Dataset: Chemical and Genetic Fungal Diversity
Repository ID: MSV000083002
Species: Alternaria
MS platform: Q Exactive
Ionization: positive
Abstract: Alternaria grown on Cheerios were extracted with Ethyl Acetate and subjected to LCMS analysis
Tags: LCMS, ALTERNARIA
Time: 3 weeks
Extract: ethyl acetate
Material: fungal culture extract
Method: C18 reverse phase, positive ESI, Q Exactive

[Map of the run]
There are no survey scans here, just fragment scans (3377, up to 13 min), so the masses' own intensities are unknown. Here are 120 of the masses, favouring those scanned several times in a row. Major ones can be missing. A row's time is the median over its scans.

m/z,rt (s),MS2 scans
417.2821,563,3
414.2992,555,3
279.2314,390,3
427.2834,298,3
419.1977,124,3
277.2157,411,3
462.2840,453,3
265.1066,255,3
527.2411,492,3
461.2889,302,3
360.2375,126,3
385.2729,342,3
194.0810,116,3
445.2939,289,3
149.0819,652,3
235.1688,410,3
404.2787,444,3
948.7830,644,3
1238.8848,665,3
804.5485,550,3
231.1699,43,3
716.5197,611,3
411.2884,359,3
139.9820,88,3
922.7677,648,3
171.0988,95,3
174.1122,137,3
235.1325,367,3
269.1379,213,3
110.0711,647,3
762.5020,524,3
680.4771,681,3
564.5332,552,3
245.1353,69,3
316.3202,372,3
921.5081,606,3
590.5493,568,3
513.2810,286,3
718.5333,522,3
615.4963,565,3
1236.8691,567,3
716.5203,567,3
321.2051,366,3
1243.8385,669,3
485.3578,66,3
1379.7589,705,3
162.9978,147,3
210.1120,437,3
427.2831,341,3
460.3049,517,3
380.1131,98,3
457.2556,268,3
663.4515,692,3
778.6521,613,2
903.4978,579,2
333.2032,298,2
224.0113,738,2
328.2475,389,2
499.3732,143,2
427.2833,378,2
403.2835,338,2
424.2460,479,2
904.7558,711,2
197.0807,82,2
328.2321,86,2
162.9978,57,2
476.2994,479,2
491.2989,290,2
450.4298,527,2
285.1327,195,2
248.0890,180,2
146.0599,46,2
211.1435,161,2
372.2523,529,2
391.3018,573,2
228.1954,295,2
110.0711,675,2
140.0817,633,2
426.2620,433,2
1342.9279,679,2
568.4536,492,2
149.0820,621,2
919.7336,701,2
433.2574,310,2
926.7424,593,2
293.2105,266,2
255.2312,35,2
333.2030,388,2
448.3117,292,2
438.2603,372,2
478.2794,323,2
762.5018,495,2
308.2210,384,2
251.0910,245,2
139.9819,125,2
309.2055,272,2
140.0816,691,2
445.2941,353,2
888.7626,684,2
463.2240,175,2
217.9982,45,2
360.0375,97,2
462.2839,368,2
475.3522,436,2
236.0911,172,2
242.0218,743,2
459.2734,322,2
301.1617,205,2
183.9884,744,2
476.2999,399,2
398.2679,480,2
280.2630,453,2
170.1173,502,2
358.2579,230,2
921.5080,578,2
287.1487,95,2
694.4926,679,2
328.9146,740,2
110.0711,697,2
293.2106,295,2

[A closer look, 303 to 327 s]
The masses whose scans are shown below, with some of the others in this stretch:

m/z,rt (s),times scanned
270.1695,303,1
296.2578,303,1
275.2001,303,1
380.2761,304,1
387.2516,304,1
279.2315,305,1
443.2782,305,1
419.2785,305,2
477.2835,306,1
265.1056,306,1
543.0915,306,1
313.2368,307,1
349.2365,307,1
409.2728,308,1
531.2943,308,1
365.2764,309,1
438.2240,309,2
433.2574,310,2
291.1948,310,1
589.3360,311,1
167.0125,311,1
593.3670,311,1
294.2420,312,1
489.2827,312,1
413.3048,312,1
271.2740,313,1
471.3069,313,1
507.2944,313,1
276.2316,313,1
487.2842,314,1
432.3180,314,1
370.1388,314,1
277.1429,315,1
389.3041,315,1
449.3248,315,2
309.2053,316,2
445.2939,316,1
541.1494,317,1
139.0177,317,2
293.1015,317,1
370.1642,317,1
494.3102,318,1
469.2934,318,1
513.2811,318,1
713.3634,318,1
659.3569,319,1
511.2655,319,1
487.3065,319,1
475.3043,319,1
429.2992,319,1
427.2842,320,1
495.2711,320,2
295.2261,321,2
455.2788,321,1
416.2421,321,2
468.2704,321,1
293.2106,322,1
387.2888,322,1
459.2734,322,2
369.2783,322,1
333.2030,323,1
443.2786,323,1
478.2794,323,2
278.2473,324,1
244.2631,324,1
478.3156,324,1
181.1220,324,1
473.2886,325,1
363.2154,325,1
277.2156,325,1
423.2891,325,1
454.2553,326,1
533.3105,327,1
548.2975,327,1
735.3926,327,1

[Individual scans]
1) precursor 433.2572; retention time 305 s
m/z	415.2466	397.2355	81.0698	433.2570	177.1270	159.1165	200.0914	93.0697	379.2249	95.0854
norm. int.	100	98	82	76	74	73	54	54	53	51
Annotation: The ion is C25H37O6+.
Assigned peaks: 433.2570 precursor; 415.2466 C25H35O5+; 397.2355 C25H33O4+; 379.2249 C25H31O3+; 177.1270 C12H17O+; 159.1165 C12H15+; 95.0854 C7H11+; 93.0697 C7H9+; 81.0698 C6H9+

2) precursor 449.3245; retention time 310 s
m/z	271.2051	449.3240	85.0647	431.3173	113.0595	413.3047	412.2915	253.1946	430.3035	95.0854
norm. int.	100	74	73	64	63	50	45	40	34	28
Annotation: Ion C27H45O5+, likely [M+H]+ of C27H44O5; structure open.
Assigned peaks: 449.3240 precursor; 413.3047 C27H41O3+; 271.2051 C19H27O+; 113.0595 C6H9O2+; 95.0854 C7H11+; 85.0647 C5H9O+

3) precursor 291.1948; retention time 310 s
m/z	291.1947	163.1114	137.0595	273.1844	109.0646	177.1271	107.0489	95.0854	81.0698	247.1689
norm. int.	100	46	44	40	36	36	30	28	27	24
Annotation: The ion is C18H27O3+.
Assigned peaks: 291.1947 precursor; 273.1844 C18H25O2+; 247.1689 C16H23O2+; 177.1271 C12H17O+; 163.1114 C11H15O+; 137.0595 C8H9O2+; 109.0646 C7H9O+; 107.0489 C7H7O+; 95.0854 C7H11+; 81.0698 C6H9+

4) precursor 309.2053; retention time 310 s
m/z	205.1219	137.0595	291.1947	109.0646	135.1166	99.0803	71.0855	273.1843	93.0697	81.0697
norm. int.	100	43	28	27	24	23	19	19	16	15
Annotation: The ion is C18H29O4+.
Assigned peaks: 291.1947 C18H27O3+; 273.1843 C18H25O2+; 205.1219 C13H17O2+; 137.0595 C8H9O2+; 135.1166 C10H15+; 109.0646 C7H9O+; 99.0803 C6H11O+; 93.0697 C7H9+; 81.0697 C6H9+; 71.0855 C5H11+

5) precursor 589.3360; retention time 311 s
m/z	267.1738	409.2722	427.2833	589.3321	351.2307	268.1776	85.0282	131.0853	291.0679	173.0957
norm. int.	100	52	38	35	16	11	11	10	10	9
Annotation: Ion C33H49O9+, likely [M+H]+ of C33H48O9; structure open. Likely class: Steroids and steroid derivatives.
Assigned peaks: 589.3321 precursor; 427.2833 C27H39O4+; 409.2722 C27H37O3+; 351.2307 C24H31O2+; 267.1738 C19H23O+; 173.0957 C12H13O+; 131.0853 C10H11+; 85.0282 C4H5O2+

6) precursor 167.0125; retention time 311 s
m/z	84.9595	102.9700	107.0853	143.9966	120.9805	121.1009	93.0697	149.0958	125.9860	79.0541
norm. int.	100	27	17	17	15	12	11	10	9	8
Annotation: Reads as calcium adduct ion (CaC5H7N2O2+).

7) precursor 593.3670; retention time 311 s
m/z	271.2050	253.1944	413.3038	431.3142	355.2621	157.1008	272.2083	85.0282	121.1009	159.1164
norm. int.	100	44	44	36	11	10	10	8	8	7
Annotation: Ion C33H53O9+, likely [M+H]+ of C33H52O9; structure open.
Assigned peaks: 431.3142 C27H43O4+; 413.3038 C27H41O3+; 355.2621 C24H35O2+; 271.2050 C19H27O+; 253.1944 C19H25+; 159.1164 C12H15+; 157.1008 C12H13+; 85.0282 C4H5O2+

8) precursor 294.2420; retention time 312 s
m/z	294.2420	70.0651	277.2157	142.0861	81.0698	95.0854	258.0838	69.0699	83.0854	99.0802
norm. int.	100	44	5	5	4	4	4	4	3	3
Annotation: The ion is C18H32NO2+.
Assigned peaks: 294.2420 precursor; 277.2157 C18H29O2+; 99.0802 C6H11O+; 95.0854 C7H11+; 83.0854 C6H11+; 81.0698 C6H9+; 69.0699 C5H9+

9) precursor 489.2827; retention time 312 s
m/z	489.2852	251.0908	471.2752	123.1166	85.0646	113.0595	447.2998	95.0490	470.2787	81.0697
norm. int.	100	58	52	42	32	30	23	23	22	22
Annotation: Ion formula probably C28H41O7+.
Assigned peaks: 489.2852 precursor; 251.0908 C13H15O5+; 123.1166 C9H15+; 113.0595 C6H9O2+; 95.0490 C6H7O+; 85.0646 C5H9O+; 81.0697 C6H9+

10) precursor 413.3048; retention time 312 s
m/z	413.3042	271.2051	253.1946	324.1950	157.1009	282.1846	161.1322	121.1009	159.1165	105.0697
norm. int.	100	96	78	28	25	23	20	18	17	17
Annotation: Comes out with scan 2, and the two masses fit one molecule, C27H44O5, as [M+H]+ there and [M+H-2H2O]+ here. That would make the ion C27H41O3+.
Chance of each structure for C27H40O3 [M+H]+: Episceptrumgenin, C=C1CCC2(OC1)OC1CC3C4CC=C5CC(O)CCC5(C)C4CCC3(C)C1C2C (0.16); C=C1CCC2(OC1)OC1CC3C4CC=C5CCCC(O)C5(C)C4CCC3(C)C1C2C (0.11); other (0.73)
Assigned peaks: 413.3042 precursor; 271.2051 C19H27O+; 253.1946 C19H25+; 161.1322 C12H17+; 159.1165 C12H15+; 157.1009 C12H13+; 105.0697 C8H9+

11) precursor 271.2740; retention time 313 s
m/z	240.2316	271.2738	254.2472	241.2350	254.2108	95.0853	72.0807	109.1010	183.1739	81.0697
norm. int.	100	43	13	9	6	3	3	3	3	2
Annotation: [M+H]+ of C16H34N2O; a weak lead is N-[3-(methylamino)propyl]dodecanamide, CCCCCCCCCCCC(=O)NCCCNC or something close to it.
Assigned peaks: 271.2738 precursor; 254.2472 C16H32NO+; 240.2316 C15H30NO+

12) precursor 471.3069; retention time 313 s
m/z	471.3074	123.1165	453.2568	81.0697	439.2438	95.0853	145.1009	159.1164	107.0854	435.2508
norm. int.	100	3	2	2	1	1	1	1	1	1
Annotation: Elutes with scan 2, and together they fit one molecule, C27H44O5, as [M+H]+ there and [M+Na]+ here. That would make the ion C27H44NaO5+.
Assigned peaks: 471.3074 precursor; 159.1164 C12H15+; 145.1009 C11H13+; 123.1165 C9H15+; 107.0854 C8H11+; 95.0853 C7H11+; 81.0697 C6H9+

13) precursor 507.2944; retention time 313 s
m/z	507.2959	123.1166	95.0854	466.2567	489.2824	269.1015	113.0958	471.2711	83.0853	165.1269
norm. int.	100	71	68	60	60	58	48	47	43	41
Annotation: The ion is C28H43O8+.
Assigned peaks: 507.2959 precursor; 489.2824 C28H41O7+; 466.2567 C25H38O8+•; 269.1015 C13H17O6+; 165.1269 C11H17O+; 123.1166 C9H15+; 113.0958 C7H13O+; 95.0854 C7H11+; 83.0853 C6H11+

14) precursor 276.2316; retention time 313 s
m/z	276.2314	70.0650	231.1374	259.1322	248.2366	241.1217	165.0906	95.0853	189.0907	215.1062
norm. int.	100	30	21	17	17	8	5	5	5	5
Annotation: Ion formula probably C18H30NO+.
Assigned peaks: 276.2314 precursor; 248.2366 C17H30N+; 95.0853 C7H11+; 70.0650 C4H8N+

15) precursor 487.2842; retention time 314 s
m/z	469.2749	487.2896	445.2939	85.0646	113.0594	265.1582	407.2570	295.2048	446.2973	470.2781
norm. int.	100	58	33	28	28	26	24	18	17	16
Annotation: Precursor loses H2O to 469.2749. Fragments with one fitting formula: 113.0594 C6H9O2+, 85.0646 C5H9O+.

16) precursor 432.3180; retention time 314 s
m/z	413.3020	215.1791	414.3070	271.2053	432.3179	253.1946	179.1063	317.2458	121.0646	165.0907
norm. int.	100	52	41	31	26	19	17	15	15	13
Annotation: The ion is C27H43O4+. The selected precursor is its M+1 isotope peak.

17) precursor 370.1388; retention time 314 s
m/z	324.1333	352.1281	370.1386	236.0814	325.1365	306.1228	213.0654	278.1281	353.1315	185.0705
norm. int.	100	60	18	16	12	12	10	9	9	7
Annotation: Ion C19H20N3O5+, likely [M+H]+ of C19H19N3O5; structure open.
Assigned peaks: 370.1386 precursor; 352.1281 C19H18N3O4+; 324.1333 C18H18N3O3+; 306.1228 C18H16N3O2+; 278.1281 C17H16N3O+; 236.0814 C14H10N3O+; 213.0654 C12H9N2O2+; 185.0705 C11H9N2O+

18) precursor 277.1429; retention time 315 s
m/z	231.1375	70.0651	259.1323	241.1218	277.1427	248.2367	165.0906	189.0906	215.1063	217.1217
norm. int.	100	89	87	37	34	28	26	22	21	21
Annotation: Precursor loses H2O to 259.1323, 2 H2O to 241.1218, CH2O2 to 231.1375, C2H4O2 to 217.1217. Fragments with one fitting formula: 70.0651 C4H8N+.

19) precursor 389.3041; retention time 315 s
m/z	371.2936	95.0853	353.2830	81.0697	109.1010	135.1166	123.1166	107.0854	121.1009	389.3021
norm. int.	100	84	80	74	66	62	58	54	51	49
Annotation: The ion is C25H41O3+.
Assigned peaks: 389.3021 precursor; 371.2936 C25H39O2+; 353.2830 C25H37O+; 135.1166 C10H15+; 123.1166 C9H15+; 109.1010 C8H13+; 107.0854 C8H11+; 95.0853 C7H11+; 81.0697 C6H9+

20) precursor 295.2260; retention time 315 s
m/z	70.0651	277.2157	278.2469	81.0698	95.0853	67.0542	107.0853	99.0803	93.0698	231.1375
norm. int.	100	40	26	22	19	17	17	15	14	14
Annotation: Precursor loses H2O to 277.2157. Fragments with one fitting formula: 107.0853 C8H11+, 99.0803 C6H11O+, 95.0853 C7H11+, 93.0698 C7H9+, 81.0698 C6H9+, 70.0651 C4H8N+, 67.0542 C5H7+.

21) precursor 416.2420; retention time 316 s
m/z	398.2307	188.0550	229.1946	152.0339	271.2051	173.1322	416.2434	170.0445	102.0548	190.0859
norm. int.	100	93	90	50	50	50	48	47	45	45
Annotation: Ion C24H34NO5+, likely [M+H]+ of C24H33NO5; structure open.
Assigned peaks: 416.2434 precursor; 398.2307 C24H32NO4+; 271.2051 C19H27O+; 229.1946 C17H25+; 190.0859 C11H12NO2+; 188.0550 C7H10NO5+; 173.1322 C13H17+; 170.0445 C7H8NO4+; 152.0339 C7H6NO3+; 102.0548 C4H8NO2+

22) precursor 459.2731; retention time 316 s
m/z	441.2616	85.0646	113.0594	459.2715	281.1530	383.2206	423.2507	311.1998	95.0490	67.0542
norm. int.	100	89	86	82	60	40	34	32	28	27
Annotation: The ion is C27H39O6+.
Assigned peaks: 459.2715 precursor; 441.2616 C27H37O5+; 423.2507 C27H35O4+; 383.2206 C24H31O4+; 311.1998 C21H27O2+; 281.1530 C19H21O2+; 113.0594 C6H9O2+; 95.0490 C6H7O+; 85.0646 C5H9O+; 67.0542 C5H7+

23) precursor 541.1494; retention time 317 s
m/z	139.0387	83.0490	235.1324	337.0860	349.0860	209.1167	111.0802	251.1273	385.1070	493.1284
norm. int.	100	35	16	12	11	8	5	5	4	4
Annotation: Fragments with one fitting formula: 139.0387 C7H7O3+, 111.0802 C7H11O+, 83.0490 C5H7O+. Tentative formulas, best first: C19H29N2O16+ 0.44.

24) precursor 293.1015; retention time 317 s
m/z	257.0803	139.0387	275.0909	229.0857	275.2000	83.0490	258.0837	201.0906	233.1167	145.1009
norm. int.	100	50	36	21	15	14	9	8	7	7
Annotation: [M+H]+ of C15H16O6; a weak lead is Altenuene, COc1cc(O)c2c(c1)C1=CC(O)C(O)CC1(C)OC2=O or something close to it.
Chance of each structure for C15H16O6 [M+H]+: Altenuene, COc1cc(O)c2c(c1)C1=CC(O)C(O)CC1(C)OC2=O (0.48); other (0.52)
Assigned peaks: 275.0909 C15H15O5+; 257.0803 C15H13O4+; 229.0857 C14H13O3+; 201.0906 C13H13O2+; 145.1009 C11H13+; 139.0387 C7H7O3+; 83.0490 C5H7O+

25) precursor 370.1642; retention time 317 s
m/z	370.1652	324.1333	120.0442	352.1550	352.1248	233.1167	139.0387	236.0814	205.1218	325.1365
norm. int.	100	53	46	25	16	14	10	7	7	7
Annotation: Ion formula probably C21H24NO5+.

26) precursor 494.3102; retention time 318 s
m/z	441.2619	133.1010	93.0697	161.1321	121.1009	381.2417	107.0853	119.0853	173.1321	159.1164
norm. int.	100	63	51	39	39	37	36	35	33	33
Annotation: Ion C27H44NO7+, likely [M+NH4]+ of C27H40O7; structure open.
Assigned peaks: 441.2619 C27H37O5+; 381.2417 C25H33O3+; 173.1321 C13H17+; 161.1321 C12H17+; 159.1164 C12H15+; 133.1010 C10H13+; 119.0853 C9H11+; 107.0853 C8H11+; 93.0697 C7H9+

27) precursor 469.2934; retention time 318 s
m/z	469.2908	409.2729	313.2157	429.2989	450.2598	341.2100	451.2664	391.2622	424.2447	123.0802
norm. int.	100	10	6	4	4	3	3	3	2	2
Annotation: Ion formula probably C27H42NaO5+. This ion alone may not settle the call.
Assigned peaks: 469.2908 precursor; 429.2989 C27H41O4+; 409.2729 C27H37O3+; 391.2622 C27H35O2+; 341.2100 C22H29O3+; 313.2157 C21H29O2+; 123.0802 C8H11O+

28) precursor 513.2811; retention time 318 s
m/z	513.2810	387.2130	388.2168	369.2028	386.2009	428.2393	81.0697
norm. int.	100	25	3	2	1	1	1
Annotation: Ion C28H42NaO7+, likely [M+Na]+ of C28H42O7; structure open.
Assigned peaks: 513.2810 precursor; 387.2130 C21H32NaO5+; 369.2028 C21H30NaO4+

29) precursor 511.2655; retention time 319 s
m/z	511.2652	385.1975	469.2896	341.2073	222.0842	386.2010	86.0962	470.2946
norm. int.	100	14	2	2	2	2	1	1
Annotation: The ion is C28H40NaO7+.
Assigned peaks: 511.2652 precursor; 385.1975 C21H30NaO5+; 341.2073 C20H30NaO3+

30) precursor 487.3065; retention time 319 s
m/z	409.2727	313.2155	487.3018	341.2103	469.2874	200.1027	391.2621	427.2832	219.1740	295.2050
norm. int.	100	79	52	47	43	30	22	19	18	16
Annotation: Ion formula probably C29H43O6+. A better scan would help confirm this.
Assigned peaks: 487.3018 precursor; 427.2832 C27H39O4+; 409.2727 C27H37O3+; 391.2621 C27H35O2+; 341.2103 C22H29O3+; 313.2155 C21H29O2+; 295.2050 C21H27O+; 219.1740 C15H23O+

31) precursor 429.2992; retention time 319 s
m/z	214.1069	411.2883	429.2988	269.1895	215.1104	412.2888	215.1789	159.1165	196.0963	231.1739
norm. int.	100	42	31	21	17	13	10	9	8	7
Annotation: The ion is C27H41O4+. A better scan would help confirm this. Much of the strong signal is not assigned to this ion.

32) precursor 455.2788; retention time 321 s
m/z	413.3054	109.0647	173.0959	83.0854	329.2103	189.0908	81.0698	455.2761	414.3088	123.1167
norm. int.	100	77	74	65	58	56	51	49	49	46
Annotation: Ion formula probably C28H39O5+.
Chance of each structure for C28H38O5 [M+H]+: withanolide B, CC1=C(C)C(=O)OC(C(C)C2CCC3C4C5OC5C5(O)CC=CC(=O)C5(C)C4CCC23C)C1 (0.21); other (0.79)
Assigned peaks: 455.2761 precursor; 329.2103 C21H29O3+; 189.0908 C12H13O2+; 173.0959 C12H13O+; 123.1167 C9H15+; 109.0647 C7H9O+; 83.0854 C6H11+; 81.0698 C6H9+

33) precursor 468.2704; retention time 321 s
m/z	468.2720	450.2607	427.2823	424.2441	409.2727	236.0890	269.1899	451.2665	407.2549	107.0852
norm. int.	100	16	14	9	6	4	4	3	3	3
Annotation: Ion C26H39NNaO5+, likely [M+Na]+ of C26H39NO5; structure open. This ion alone may not settle the call.
Assigned peaks: 468.2720 precursor; 450.2607 C26H37NNaO4+; 424.2441 C24H35NNaO4+; 407.2549 C25H36NaO3+; 269.1899 C19H25O+; 236.0890 C10H15NNaO4+; 107.0852 C8H11+

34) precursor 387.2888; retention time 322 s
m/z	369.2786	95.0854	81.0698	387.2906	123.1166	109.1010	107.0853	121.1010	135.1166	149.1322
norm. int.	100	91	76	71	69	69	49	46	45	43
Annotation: The ion is C25H39O3+. Likely class: Prenol lipids.
Assigned peaks: 387.2906 precursor; 369.2786 C25H37O2+; 149.1322 C11H17+; 135.1166 C10H15+; 123.1166 C9H15+; 109.1010 C8H13+; 107.0853 C8H11+; 95.0854 C7H11+; 81.0698 C6H9+

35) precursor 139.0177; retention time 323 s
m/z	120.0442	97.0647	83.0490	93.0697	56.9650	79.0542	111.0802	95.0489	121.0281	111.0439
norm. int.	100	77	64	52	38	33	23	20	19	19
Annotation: Reads as calcium adduct ion (CaC4H7N2O+). A better scan would help confirm this.

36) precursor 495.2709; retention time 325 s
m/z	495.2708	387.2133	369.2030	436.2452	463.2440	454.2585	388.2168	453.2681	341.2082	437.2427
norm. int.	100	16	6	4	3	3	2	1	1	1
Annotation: Ion C28H40NaO6+, likely [M+Na]+ of C28H40O6; structure open.
Assigned peaks: 495.2708 precursor; 463.2440 C27H36NaO5+; 387.2133 C21H32NaO5+; 369.2030 C21H30NaO4+; 341.2082 C20H30NaO3+

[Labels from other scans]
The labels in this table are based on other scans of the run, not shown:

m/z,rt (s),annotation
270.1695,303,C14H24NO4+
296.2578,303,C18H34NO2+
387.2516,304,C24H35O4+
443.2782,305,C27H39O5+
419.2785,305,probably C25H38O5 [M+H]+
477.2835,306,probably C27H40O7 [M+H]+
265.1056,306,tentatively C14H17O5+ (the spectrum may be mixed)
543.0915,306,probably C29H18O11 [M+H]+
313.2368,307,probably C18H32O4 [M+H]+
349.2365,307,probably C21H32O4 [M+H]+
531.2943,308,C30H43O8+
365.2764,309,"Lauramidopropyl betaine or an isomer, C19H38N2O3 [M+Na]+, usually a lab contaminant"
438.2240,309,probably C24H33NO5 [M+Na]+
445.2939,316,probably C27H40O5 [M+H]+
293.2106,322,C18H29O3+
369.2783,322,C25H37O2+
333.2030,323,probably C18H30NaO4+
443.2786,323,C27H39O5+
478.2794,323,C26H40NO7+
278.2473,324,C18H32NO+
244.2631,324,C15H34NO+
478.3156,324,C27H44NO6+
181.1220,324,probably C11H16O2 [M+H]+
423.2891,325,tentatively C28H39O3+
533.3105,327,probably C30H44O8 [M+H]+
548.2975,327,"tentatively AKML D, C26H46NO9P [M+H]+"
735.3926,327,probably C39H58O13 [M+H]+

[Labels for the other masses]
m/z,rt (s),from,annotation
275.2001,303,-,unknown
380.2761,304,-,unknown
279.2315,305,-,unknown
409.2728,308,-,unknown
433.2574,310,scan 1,C25H37O6+
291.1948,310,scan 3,C18H27O3+
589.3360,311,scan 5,probably C33H48O9 [M+H]+
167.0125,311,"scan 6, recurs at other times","probably a calcium adduct ion (perhaps background, or a peak's tail)"
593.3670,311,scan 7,probably C33H52O9 [M+H]+
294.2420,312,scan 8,C18H32NO2+
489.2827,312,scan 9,tentatively C28H41O7+
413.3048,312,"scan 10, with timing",probably [M+H-2H2O]+ of the molecule that gives 449.3248 (C27H44O5)
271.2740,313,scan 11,"tentatively N-[3-(methylamino)propyl]dodecanamide or an isomer, C16H34N2O [M+H]+, usually a lab contaminant"
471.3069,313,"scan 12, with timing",probably [M+Na]+ of the molecule that gives 449.3248 (C27H44O5)
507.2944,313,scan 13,C28H43O8+
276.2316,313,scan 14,tentatively C18H30NO+
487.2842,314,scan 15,unknown
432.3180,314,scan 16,perhaps an isotope peak of C27H43O4+
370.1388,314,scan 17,probably C19H19N3O5 [M+H]+
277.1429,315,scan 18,unknown
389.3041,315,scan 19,C25H41O3+
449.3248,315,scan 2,probably C27H44O5 [M+H]+
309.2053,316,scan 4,C18H29O4+
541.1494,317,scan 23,unknown
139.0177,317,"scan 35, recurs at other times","probably a calcium adduct ion (perhaps background, or a peak's tail)"
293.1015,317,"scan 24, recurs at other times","tentatively Altenuene or an isomer, C15H16O6 [M+H]+ (perhaps background, or a peak's tail)"
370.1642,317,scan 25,tentatively C21H24NO5+
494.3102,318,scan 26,probably C27H40O7 [M+NH4]+
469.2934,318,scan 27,tentatively C27H42NaO5+
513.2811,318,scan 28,probably C28H42O7 [M+Na]+
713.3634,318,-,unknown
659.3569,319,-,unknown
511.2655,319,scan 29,C28H40NaO7+
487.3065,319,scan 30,tentatively C29H43O6+
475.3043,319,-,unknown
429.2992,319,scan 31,probably C27H41O4+ (the spectrum may be mixed)
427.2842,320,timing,probably [M+H-H2O]+ of the molecule that gives 445.2939 (C27H40O5)
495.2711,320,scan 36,probably C28H40O6 [M+Na]+
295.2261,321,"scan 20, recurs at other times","unknown (perhaps background, or a peak's tail)"
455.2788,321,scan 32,tentatively C28H39O5+
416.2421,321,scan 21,probably C24H33NO5 [M+H]+
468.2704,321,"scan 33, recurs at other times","probably C26H39NO5 [M+Na]+ (perhaps background, or a peak's tail)"
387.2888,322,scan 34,C25H39O3+
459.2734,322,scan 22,C27H39O6+
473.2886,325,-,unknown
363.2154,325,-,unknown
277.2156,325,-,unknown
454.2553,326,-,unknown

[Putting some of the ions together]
- At 315 s, 3 masses probably come from one molecule, C27H44O5: 449.3248 [M+H]+, 471.3069 [M+Na]+ and 413.3048 [M+H-2H2O]+.
- At 316 s, 2 masses probably come from one molecule, C27H40O5: 445.2939 [M+H]+ and 427.2842 [M+H-H2O]+.